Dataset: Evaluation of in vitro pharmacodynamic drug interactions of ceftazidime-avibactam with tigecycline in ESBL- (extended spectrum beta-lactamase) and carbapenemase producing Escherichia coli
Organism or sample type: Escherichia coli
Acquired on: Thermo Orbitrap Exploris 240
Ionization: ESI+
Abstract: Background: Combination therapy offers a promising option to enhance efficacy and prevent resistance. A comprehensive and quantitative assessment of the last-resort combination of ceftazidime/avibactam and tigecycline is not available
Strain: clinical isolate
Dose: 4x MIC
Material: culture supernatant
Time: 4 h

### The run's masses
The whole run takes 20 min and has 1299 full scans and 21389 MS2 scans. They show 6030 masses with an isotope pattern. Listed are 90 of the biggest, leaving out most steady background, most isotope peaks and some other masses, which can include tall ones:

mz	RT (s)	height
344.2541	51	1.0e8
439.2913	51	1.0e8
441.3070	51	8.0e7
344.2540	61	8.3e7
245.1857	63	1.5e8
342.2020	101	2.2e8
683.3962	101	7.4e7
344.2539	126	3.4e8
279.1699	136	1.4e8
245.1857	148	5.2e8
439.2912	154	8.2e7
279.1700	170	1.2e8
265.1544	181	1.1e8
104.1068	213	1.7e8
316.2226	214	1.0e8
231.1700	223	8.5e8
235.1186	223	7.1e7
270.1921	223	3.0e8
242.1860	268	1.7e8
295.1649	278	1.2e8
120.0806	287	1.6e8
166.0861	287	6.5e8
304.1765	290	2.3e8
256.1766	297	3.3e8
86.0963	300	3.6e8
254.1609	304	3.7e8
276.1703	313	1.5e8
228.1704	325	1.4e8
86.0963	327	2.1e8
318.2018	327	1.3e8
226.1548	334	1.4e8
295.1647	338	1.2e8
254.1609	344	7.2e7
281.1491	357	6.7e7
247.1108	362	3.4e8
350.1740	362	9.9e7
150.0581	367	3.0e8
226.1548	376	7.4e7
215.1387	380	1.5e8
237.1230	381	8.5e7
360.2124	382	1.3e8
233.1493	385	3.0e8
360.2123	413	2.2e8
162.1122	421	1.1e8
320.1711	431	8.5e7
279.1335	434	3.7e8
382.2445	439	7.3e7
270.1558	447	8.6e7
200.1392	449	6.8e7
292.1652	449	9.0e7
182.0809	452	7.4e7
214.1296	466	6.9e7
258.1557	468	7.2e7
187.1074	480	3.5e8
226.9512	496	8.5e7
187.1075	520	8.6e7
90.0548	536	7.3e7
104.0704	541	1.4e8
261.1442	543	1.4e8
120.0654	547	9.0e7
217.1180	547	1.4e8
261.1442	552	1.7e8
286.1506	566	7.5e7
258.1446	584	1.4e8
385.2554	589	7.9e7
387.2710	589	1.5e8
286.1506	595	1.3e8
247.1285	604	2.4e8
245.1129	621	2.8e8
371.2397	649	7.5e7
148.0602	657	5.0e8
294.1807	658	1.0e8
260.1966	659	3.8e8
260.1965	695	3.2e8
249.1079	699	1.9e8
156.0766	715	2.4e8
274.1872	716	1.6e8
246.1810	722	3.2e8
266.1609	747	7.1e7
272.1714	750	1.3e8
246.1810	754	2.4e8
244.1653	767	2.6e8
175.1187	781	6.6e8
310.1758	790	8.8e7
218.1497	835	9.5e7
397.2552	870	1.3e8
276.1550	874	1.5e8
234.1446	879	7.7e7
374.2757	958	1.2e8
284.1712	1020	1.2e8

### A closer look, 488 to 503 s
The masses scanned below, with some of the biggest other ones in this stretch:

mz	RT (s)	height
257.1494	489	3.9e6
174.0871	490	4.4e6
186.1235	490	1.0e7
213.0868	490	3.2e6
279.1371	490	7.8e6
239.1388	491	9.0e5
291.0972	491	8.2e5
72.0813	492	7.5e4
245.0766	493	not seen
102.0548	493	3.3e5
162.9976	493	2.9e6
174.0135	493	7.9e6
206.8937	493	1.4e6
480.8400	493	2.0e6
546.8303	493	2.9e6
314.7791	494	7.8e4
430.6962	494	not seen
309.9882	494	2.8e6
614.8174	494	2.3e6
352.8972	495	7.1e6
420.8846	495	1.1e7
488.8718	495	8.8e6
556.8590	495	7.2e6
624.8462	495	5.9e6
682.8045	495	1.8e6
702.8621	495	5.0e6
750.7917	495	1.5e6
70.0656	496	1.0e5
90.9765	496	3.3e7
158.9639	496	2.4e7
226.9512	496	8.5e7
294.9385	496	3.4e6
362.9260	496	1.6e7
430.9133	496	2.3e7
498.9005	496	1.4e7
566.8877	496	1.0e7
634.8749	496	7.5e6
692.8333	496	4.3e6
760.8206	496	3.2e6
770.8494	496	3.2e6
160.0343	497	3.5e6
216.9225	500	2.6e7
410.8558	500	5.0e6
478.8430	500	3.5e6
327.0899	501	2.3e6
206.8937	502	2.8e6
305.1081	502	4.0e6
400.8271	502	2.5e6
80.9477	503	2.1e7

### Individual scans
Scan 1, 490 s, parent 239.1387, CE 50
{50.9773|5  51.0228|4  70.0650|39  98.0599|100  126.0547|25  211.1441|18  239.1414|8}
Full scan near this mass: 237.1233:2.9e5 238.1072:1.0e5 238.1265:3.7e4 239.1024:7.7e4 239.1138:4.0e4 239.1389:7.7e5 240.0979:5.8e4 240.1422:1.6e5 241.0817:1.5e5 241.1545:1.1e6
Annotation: Composition C12H19N2O3+; not identified further. Estimated probability 0.99.
Structure candidates for C12H18N2O3 [M+H]+, most likely first:
O=C1CCCN1CC(=O)N1CC(O)(C2CC2)C1 (0.14)
something else (0.86)
Annotated peaks:
m/z 239.1414 C12H19N2O3+ (precursor)
m/z 211.1441 C11H19N2O2+ (CO lost)
m/z 126.0547 C6H8NO2+ (C6H11NO lost)
m/z 98.0599 C5H8NO+ (C7H11NO2 lost)
m/z 70.0650 C4H8N+ (C8H11NO3 lost)
m/z 51.0228 C4H3+ (C8H16N2O3 lost)

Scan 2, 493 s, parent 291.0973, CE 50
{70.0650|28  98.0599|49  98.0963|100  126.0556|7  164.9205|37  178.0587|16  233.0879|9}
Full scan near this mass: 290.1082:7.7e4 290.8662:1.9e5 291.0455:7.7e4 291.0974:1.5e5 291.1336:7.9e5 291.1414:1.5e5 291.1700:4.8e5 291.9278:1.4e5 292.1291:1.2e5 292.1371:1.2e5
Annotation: Composition C14H15N2O5+; not identified further. This scan alone may not settle the call. The spectrum may be mixed.

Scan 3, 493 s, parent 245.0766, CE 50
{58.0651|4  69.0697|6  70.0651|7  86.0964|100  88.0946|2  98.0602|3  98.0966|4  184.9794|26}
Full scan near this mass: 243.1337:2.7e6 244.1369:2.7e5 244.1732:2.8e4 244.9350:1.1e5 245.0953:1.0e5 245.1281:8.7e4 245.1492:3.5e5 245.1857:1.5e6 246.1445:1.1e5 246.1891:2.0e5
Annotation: Composition C9H13N2O6+; not identified further. This scan alone may not settle the call.

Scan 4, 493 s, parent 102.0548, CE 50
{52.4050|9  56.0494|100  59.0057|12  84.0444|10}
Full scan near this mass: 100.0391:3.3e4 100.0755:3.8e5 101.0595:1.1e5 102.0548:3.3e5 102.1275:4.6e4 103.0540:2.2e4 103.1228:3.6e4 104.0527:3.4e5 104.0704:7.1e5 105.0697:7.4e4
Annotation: Composition C4H8NO2+; not identified further. Possibly formed in the source. Estimated probability 1.00.
Annotated peaks:
m/z 84.0444 C4H6NO+ (H2O lost)
m/z 56.0494 C3H6N+ (CH2O2 lost)

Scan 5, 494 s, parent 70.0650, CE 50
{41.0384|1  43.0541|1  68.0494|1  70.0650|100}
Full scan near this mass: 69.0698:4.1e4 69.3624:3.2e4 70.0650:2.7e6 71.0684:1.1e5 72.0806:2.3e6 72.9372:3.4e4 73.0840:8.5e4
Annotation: Composition C4H8N+; not identified further. Estimated probability 0.99.
Annotated peaks:
m/z 70.0650 C4H8N+ (precursor)
m/z 43.0541 C3H7+ (HCN lost)
m/z 41.0384 C3H5+ (CH3N lost)

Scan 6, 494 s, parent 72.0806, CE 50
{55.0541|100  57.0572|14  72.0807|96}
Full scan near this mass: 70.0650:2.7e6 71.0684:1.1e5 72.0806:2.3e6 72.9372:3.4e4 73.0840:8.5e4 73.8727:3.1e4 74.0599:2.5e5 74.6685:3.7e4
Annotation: Composition C4H10N+; not identified further. Possibly formed in the source. Estimated probability 1.00.
Annotated peaks:
m/z 72.0807 C4H10N+ (precursor)
m/z 55.0541 C4H7+ (NH3 lost)

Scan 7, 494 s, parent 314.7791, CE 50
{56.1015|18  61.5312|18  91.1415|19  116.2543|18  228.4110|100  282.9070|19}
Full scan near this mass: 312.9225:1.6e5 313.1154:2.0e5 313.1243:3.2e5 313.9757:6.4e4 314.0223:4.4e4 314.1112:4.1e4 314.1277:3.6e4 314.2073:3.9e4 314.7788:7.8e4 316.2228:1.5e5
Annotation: Likely inorganic or metal-containing ion. This scan alone may not settle the call. Estimated probability 0.78.

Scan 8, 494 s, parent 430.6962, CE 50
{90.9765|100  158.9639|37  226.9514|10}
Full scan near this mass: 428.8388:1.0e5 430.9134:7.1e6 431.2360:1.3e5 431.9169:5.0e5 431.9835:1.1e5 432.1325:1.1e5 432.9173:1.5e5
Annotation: Likely inorganic or metal-containing ion. Estimated probability 0.80.

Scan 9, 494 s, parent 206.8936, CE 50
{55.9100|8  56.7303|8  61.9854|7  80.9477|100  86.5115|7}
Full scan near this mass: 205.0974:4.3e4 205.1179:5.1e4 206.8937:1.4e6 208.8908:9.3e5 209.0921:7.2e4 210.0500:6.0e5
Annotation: Reads as salt cluster ion (CHO2Cl2Na4+). This scan alone may not settle the call. Estimated probability 0.95.

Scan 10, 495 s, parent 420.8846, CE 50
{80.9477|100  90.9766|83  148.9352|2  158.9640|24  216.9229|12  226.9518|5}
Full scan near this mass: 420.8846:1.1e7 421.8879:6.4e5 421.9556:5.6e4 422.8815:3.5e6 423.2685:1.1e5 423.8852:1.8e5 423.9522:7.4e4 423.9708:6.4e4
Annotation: Likely inorganic or metal-containing ion. Estimated probability 0.80.

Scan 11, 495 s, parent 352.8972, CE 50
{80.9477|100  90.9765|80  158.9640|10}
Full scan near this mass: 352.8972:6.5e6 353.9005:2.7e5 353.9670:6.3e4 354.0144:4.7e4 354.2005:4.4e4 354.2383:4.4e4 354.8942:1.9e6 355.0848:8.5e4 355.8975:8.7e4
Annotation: Likely inorganic or metal-containing ion. Estimated probability 0.80.

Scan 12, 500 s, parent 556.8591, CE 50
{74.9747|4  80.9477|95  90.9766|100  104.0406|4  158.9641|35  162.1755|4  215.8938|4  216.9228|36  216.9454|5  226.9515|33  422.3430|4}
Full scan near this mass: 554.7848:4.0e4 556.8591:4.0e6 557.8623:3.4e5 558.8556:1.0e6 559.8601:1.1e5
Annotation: Likely inorganic or metal-containing ion. Estimated probability 0.80.

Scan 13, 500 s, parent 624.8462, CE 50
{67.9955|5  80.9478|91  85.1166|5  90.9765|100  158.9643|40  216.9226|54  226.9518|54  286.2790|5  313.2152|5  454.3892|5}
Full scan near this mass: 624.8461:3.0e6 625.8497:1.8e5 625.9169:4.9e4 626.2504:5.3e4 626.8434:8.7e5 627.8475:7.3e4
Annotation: Likely inorganic or metal-containing ion. Estimated probability 0.80.

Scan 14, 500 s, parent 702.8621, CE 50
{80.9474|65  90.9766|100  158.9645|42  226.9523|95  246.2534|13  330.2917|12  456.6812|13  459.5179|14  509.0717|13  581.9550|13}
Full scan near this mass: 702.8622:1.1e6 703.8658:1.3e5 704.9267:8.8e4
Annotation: Likely salt cluster ion. Estimated probability 0.59.

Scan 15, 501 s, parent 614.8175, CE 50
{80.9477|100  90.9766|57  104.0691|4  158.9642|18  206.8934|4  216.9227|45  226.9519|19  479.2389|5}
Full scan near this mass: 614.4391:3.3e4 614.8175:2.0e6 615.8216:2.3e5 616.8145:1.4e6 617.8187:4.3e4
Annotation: Likely inorganic or metal-containing ion. Estimated probability 0.80.

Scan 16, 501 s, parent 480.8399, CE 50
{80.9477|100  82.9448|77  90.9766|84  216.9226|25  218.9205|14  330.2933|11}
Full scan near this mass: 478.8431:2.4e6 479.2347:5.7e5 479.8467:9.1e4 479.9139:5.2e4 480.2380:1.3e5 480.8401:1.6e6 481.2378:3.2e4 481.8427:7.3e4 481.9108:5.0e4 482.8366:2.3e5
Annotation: Likely inorganic or metal-containing ion. Estimated probability 0.80.

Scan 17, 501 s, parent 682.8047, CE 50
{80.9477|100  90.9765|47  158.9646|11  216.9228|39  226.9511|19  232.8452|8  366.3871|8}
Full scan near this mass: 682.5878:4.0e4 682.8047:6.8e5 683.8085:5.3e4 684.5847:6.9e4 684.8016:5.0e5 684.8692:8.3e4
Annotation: Likely inorganic or metal-containing ion. Estimated probability 0.80.

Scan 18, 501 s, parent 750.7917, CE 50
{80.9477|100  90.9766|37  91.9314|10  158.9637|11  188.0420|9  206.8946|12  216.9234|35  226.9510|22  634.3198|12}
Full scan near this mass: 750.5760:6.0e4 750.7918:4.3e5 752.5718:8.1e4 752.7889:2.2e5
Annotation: Reads as salt cluster ion (C9H9O18Cl2Na12+). Estimated probability 0.92.

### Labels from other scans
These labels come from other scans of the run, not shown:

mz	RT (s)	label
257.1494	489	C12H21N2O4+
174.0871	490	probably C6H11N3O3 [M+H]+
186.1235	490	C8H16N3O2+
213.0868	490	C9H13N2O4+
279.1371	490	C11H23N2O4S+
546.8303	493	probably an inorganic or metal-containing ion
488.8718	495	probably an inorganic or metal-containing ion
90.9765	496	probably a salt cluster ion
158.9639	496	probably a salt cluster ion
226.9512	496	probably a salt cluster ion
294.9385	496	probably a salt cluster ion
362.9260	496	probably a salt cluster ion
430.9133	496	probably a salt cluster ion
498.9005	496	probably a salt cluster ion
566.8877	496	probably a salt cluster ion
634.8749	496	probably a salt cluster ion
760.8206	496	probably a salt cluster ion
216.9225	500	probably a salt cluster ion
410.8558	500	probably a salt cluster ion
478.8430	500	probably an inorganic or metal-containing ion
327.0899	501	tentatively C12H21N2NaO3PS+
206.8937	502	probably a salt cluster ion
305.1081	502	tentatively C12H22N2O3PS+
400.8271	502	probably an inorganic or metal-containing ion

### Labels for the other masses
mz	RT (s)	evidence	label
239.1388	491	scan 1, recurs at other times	C12H19N2O3+ (perhaps background, or a peak's tail)
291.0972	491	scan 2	probably C14H15N2O5+ (the spectrum may be mixed)
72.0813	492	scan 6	C4H10N+
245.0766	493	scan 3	probably C9H13N2O6+ (not in the survey scan, so doubtful)
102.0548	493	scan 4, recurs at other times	C4H8NO2+ (perhaps background, or a peak's tail)
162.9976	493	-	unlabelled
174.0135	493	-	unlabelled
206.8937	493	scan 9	probably a salt cluster ion
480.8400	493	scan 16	probably an inorganic or metal-containing ion
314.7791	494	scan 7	probably an inorganic or metal-containing ion
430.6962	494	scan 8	probably an inorganic or metal-containing ion (not in the survey scan, so doubtful)
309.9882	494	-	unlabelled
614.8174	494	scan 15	probably an inorganic or metal-containing ion
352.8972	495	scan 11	probably an inorganic or metal-containing ion
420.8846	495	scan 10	probably an inorganic or metal-containing ion
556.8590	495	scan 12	probably an inorganic or metal-containing ion
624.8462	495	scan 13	probably an inorganic or metal-containing ion
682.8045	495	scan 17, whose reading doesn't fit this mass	unlabelled
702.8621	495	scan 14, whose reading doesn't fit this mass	unlabelled
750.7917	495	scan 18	probably a salt cluster ion
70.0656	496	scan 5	C4H8N+
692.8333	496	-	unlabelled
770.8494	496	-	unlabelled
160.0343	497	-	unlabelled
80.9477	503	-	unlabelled